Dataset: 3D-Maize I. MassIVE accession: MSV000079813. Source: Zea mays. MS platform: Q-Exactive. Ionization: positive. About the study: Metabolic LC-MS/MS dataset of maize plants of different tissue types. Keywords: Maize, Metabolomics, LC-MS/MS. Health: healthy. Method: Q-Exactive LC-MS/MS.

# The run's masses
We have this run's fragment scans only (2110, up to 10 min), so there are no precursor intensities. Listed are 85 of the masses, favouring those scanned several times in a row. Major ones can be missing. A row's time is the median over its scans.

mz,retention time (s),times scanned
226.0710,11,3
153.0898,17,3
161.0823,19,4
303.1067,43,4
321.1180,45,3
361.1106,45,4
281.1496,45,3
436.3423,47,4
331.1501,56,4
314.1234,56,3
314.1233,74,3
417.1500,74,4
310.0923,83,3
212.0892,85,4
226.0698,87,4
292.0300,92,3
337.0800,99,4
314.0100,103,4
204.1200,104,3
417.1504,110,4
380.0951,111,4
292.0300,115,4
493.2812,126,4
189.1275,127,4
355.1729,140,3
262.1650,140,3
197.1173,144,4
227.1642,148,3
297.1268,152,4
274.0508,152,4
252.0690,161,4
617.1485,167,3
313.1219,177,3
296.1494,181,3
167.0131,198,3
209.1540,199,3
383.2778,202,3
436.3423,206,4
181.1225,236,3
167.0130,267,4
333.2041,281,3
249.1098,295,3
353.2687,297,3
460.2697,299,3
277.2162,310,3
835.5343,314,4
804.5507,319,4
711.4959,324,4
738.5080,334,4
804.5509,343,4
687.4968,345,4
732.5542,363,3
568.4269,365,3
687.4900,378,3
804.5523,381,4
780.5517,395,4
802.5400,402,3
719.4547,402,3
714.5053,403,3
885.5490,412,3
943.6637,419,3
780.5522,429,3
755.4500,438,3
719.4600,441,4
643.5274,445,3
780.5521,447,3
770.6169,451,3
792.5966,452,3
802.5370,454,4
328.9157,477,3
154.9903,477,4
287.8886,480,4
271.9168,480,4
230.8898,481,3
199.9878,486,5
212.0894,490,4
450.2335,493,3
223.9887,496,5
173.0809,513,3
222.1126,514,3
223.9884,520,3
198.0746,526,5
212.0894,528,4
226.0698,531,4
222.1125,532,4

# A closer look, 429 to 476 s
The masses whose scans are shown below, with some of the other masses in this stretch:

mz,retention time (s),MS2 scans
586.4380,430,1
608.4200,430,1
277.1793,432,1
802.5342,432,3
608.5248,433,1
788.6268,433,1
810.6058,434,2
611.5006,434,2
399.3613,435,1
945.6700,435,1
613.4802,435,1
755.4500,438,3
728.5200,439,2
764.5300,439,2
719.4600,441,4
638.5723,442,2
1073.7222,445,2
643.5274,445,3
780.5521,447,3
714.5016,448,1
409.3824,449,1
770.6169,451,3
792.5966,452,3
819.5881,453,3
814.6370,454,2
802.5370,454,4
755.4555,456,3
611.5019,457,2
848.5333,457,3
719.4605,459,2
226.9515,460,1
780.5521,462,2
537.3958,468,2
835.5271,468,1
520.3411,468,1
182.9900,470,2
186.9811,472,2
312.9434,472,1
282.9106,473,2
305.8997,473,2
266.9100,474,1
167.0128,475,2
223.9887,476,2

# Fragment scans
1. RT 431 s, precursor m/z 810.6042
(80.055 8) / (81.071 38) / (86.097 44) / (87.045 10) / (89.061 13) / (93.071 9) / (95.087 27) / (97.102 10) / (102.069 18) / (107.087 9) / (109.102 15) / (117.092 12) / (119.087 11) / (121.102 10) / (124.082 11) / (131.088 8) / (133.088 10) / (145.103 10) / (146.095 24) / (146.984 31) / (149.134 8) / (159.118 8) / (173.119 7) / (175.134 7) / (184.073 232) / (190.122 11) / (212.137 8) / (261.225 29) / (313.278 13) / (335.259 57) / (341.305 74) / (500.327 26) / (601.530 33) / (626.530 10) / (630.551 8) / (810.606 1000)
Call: Ion C46H85NO8P+, likely [M+H]+ of C46H84NO8P; structure open. This scan alone may not settle the call. Estimated probability 0.88.
Assigned peaks:
  m/z 86.097 C5H12N+
  m/z 87.045 C4H7O2+
  m/z 97.102 C7H13+
  m/z 109.102 C8H13+
  m/z 117.092 C6H13O2+
  m/z 121.102 C9H13+
  m/z 184.073 C5H15NO4P+
  m/z 190.122 C12H16NO+
  m/z 335.259 C21H35O3+
  m/z 341.305 C21H41O3+
  m/z 500.327 C27H49O6P+•
  m/z 810.606 C46H85NO8P+ precursor

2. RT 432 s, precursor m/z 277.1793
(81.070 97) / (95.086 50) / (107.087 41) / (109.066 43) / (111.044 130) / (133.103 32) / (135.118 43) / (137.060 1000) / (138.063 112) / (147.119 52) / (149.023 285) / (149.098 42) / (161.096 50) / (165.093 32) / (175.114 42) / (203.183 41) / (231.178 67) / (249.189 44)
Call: The ion is C17H25O3+. This scan alone may not settle the call. Estimated probability 0.94.
Assigned peaks:
  m/z 81.070 C6H9+ (C11H16O3 lost)
  m/z 95.086 C7H11+ (C10H14O3 lost)
  m/z 111.044 C6H7O2+ (C11H18O lost)
  m/z 135.118 C10H15+ (C7H10O3 lost)
  m/z 137.060 C8H9O2+ (C9H16O lost)
  m/z 149.023 C8H5O3+ (C9H20 lost)
  m/z 161.096 C11H13O+ (C6H12O2 lost)

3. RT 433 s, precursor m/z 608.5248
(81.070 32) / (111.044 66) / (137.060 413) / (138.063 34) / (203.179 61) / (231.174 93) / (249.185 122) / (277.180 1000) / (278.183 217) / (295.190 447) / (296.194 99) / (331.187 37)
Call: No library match. Formula candidates: C37H70NO5+, score 0.81. Top candidate: [M+NH4]+ of C37H66O5. If C37H70NO5+: assigned ions: 295.190 C17H27O4+, 277.180 C17H25O3+, 249.185 C16H25O2+, 231.174 C16H23O+, 203.179 C15H23+, 137.060 C8H9O2+, 111.044 C6H7O2+.

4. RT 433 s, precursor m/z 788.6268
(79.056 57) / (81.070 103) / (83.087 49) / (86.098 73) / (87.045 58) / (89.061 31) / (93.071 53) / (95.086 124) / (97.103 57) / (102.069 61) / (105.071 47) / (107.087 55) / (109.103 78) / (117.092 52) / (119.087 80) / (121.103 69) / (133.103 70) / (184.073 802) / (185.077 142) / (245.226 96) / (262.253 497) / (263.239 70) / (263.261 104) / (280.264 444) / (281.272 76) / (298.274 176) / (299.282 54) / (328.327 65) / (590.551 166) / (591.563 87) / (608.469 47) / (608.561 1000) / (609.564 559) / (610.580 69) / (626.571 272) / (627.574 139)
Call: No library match. No confident formula. Low-mass fragments fit 95.086 C7H11+, 81.070 C6H9+.

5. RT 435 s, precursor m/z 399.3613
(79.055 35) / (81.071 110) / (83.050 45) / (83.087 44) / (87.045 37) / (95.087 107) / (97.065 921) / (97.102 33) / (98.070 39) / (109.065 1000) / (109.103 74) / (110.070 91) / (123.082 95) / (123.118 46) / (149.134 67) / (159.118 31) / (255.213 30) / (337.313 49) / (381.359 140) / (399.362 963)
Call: Tentatively campest-4-en-3-one, CC(C)C(C)CCC(C)C1CCC2C3CCC4=CC(=O)CCC4(C)C3CCC12C (C28H46O, [M+H]+). Estimated probability 0.67. Class: Steroids and steroid derivatives.
Assigned peaks:
  m/z 83.050 C5H7O+
  m/z 83.087 C6H11+
  m/z 97.065 C6H9O+
  m/z 109.065 C7H9O+
  m/z 123.118 C9H15+
  m/z 149.134 C11H17+
  m/z 399.362 C28H47O+ precursor
Chance of each structure for C28H46O [M+H]+:
  0.67 campest-4-en-3-one, CC(C)C(C)CCC(C)C1CCC2C3CCC4=CC(=O)CCC4(C)C3CCC12C
  0.03 CCC(C)CCCC(C)C1CCC2C3CCC4=CC(=O)CCC4(C)C3CCC12C
  0.30 something else

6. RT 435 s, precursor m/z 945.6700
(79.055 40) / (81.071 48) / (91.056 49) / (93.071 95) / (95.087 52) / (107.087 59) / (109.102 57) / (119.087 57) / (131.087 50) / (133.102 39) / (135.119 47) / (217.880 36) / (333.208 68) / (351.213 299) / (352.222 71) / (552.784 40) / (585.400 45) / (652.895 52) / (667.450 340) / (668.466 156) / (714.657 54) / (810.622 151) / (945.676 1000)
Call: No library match. No confident formula. Low-mass fragments fit 131.087 C10H11+, 109.102 C8H13+, 95.087 C7H11+, 79.055 C6H7+.

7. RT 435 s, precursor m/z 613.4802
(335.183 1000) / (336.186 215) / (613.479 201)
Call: Ion formula probably C37H66NaO5+. Another ion of the same compound would help confirm this. Estimated probability 0.59.
Assigned peaks:
  m/z 335.183 C17H28NaO5+
  m/z 613.479 C37H66NaO5+ precursor

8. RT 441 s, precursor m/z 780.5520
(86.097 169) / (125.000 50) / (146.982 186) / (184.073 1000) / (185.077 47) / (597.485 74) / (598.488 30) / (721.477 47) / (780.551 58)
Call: Likely the lipid PC 36:5 (C44H78NO8P, [M+H]+). Estimated probability 0.82.
Assigned peaks:
  m/z 86.097 C5H12N+
  m/z 125.000 C2H6O4P+
  m/z 184.073 C5H15NO4P+
  m/z 597.485 C32H70O7P+ (C12H9NO lost)
  m/z 780.551 C44H79NO8P+ precursor

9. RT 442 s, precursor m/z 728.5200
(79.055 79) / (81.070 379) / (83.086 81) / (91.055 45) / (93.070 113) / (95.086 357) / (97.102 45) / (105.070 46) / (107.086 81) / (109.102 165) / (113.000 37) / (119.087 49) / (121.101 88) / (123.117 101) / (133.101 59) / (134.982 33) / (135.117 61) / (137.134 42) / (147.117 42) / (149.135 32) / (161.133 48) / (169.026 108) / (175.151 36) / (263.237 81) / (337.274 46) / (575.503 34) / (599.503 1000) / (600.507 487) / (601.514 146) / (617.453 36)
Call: [M+NH4]+ of C40H71O8P; probably CCCCCC=CCC=CCCCCCCCC(=O)OCC(COP(=O)(O)OC)OC(=O)CCCCCCCC=CCC=CCCCCC or a near isomer. Estimated probability 0.72.
Assigned peaks:
  m/z 79.055 C6H7+
  m/z 81.070 C6H9+
  m/z 83.086 C6H11+
  m/z 91.055 C7H7+
  m/z 93.070 C7H9+
  m/z 95.086 C7H11+
  m/z 97.102 C7H13+
  m/z 105.070 C8H9+
  m/z 107.086 C8H11+
  m/z 109.102 C8H13+
  m/z 121.101 C9H13+
  m/z 123.117 C9H15+
  m/z 133.101 C10H13+
  m/z 135.117 C10H15+
  m/z 147.117 C11H15+
  m/z 161.133 C12H17+
  m/z 169.026 C4H10O5P+
  m/z 263.237 C18H31O+
  m/z 337.274 C21H37O3+
  m/z 599.503 C39H67O4+

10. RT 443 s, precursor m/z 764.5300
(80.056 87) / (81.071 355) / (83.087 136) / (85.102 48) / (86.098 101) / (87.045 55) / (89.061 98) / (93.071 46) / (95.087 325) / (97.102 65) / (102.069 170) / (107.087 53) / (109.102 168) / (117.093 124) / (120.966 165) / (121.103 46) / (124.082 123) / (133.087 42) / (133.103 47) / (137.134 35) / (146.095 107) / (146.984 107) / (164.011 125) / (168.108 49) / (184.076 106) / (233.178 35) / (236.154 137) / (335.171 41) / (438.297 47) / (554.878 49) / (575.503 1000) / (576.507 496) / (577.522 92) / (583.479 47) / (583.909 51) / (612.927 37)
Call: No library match. No confident formula. Low-mass fragments fit 109.102 C8H13+, 97.102 C7H13+.

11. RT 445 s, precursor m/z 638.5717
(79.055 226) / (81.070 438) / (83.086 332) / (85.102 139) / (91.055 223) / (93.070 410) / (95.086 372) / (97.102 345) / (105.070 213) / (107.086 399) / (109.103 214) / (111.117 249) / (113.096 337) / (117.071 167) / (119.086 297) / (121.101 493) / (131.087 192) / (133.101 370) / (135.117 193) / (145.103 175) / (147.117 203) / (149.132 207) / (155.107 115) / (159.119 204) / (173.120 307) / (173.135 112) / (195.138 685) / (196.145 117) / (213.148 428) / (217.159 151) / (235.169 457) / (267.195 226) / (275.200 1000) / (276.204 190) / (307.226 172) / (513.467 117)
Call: Formula C39H72O5 ([M+NH4]+), rings plus double bonds: 4. No structure assigned.
Assigned peaks:
  m/z 79.055 C6H7+
  m/z 81.070 C6H9+
  m/z 83.086 C6H11+
  m/z 85.102 C6H13+
  m/z 91.055 C7H7+
  m/z 93.070 C7H9+
  m/z 95.086 C7H11+
  m/z 97.102 C7H13+
  m/z 105.070 C8H9+
  m/z 107.086 C8H11+
  m/z 111.117 C8H15+
  m/z 113.096 C7H13O+
  m/z 119.086 C9H11+
  m/z 121.101 C9H13+
  m/z 133.101 C10H13+
  m/z 135.117 C10H15+
  m/z 147.117 C11H15+
  m/z 149.132 C11H17+
  m/z 155.107 C9H15O2+
  m/z 173.120 C12H15N+•
  m/z 195.138 C12H19O2+
  m/z 213.148 C12H21O3+
  m/z 217.159 C15H21O+
  m/z 235.169 C15H23O2+
  m/z 267.195 C16H27O3+
  m/z 275.200 C18H27O2+

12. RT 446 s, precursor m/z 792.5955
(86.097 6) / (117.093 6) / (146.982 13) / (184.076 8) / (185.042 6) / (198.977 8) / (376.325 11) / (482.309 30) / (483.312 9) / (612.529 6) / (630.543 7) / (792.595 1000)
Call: Ion formula probably C44H83NNaO9+. This scan alone may not settle the call. Estimated probability 0.75.
Assigned peaks:
  m/z 86.097 C5H12N+
  m/z 184.076 C12H10NO+
  m/z 185.042 C6H10NaO5+
  m/z 482.309 C24H45NNaO7+
  m/z 630.543 C38H73NNaO4+ (C6H10O5 lost)
  m/z 792.595 C44H83NNaO9+ precursor

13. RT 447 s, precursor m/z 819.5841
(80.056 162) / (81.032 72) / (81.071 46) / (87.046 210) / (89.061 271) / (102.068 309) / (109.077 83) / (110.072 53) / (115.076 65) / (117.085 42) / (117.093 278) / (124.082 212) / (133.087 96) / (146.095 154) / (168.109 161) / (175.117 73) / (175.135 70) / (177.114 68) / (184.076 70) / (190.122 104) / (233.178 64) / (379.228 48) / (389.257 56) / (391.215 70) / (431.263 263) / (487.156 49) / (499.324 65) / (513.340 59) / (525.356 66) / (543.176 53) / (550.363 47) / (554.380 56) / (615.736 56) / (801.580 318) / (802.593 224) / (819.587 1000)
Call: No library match. No confident formula. Low-mass fragments fit 115.076 C6H11O2+, 109.077 C6H9N2+.

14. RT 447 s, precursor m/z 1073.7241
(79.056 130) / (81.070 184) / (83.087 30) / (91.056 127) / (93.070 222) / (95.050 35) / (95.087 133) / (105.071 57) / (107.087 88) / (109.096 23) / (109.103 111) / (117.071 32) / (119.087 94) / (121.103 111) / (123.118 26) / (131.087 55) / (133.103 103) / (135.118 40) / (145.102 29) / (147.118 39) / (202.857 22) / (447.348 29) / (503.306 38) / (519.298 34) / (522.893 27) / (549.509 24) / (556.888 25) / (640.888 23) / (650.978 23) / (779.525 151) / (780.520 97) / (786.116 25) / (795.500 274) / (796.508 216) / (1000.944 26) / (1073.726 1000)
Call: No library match. No confident formula. Low-mass fragments fit 147.118 C11H15+, 145.102 C11H13+, 123.118 C9H15+, 105.071 C8H9+, 93.070 C7H9+, 81.070 C6H9+.

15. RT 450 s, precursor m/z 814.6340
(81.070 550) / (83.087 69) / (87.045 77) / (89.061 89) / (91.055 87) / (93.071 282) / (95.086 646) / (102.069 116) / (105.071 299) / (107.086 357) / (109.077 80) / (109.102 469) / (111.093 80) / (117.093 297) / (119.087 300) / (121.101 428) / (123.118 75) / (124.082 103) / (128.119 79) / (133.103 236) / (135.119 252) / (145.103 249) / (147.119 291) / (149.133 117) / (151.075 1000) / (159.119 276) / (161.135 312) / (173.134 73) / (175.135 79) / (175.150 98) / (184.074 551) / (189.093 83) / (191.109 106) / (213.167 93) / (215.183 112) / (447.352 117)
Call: PC 38:2, C46H88NO8P, [M+H]+; phosphatidylcholine by its class-specific fragments.
Assigned peaks:
  m/z 81.070 C6H9+
  m/z 87.045 C4H7O2+
  m/z 91.055 C7H7+
  m/z 95.086 C7H11+
  m/z 107.086 C8H11+
  m/z 109.102 C8H13+
  m/z 121.101 C9H13+
  m/z 149.133 C11H17+
  m/z 151.075 C9H11O2+
  m/z 184.074 C5H15NO4P+
  m/z 447.352 C31H45NO+•

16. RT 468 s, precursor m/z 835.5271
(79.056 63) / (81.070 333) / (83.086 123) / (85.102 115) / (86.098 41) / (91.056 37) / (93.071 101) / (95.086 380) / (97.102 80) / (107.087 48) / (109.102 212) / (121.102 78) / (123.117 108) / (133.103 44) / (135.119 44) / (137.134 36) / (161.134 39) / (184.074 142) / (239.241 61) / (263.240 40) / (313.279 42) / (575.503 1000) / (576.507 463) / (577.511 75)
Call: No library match. No confident formula. Low-mass fragments fit 123.117 C9H15+, 121.102 C9H13+, 109.102 C8H13+, 97.102 C7H13+, 95.086 C7H11+, 93.071 C7H9+, 85.102 C6H13+, 83.086 C6H11+, 81.070 C6H9+.

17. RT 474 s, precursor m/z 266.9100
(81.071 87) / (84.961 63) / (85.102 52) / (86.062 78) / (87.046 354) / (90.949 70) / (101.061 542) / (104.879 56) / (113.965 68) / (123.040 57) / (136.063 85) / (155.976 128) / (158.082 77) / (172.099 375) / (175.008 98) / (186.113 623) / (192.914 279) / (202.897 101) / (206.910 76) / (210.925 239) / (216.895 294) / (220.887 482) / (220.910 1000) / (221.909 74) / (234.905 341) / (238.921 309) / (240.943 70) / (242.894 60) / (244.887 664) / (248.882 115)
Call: Reads as inorganic or metal-containing ion. Estimated probability 0.65.

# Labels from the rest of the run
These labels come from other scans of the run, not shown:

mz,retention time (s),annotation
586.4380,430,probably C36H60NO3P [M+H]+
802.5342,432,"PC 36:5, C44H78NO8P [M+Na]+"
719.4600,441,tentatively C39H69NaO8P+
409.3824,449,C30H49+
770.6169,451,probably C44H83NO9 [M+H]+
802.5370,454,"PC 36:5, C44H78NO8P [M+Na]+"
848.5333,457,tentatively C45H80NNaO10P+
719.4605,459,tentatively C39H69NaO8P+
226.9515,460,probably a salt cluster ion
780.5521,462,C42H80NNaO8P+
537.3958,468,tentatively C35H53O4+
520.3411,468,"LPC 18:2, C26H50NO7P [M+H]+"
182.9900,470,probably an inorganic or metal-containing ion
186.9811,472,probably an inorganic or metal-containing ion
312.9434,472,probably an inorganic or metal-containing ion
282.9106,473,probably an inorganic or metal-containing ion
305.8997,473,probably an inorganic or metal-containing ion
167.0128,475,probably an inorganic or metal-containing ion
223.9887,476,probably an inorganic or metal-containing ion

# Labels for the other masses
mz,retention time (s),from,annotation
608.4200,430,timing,probably [M+Na]+ of the molecule that gives 586.4380 (C36H60NO3P)
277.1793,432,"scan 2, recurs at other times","probably C17H25O3+ (perhaps background, or a peak's tail)"
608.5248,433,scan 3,unassigned
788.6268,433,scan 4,unassigned
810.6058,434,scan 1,probably C46H84NO8P [M+H]+
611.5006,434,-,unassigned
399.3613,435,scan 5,"tentatively campest-4-en-3-one, C28H46O [M+H]+"
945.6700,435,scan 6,unassigned
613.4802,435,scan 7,tentatively C37H66NaO5+
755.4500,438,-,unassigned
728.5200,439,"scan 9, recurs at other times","likely CCCCCC=CCC=CCCCCCCCC(=O)OCC(COP(=O)(O)OC)OC(=O)CCCCCCCC=CCC=CCCCCC or an isomer, C40H71O8P [M+NH4]+ (perhaps background, or a peak's tail)"
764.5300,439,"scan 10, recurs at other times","unassigned (perhaps background, or a peak's tail)"
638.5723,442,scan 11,probably C39H72O5 [M+NH4]+
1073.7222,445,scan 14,unassigned
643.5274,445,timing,probably [M+Na]+ of the molecule that gives 638.5723 (C39H72O5)
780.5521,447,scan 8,"likely PC 36:5, C44H78NO8P [M+H]+"
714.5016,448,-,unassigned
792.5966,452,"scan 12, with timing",probably [M+Na]+ of the molecule that gives 770.6169 (C44H83NO9)
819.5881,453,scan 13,unassigned
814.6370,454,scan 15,"PC 38:2, C46H88NO8P [M+H]+"
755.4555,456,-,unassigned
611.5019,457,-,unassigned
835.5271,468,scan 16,unassigned
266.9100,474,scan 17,probably an inorganic or metal-containing ion

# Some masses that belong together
- At 430 s, 2 masses probably come from one molecule, C36H60NO3P: 586.4380 [M+H]+ and 608.4200 [M+Na]+.
- At 442 s, 2 masses probably come from one molecule, C39H72O5: 638.5723 [M+NH4]+ and 643.5274 [M+Na]+.
- At 451 s, 2 masses probably come from one molecule, C44H83NO9: 770.6169 [M+H]+ and 792.5966 [M+Na]+.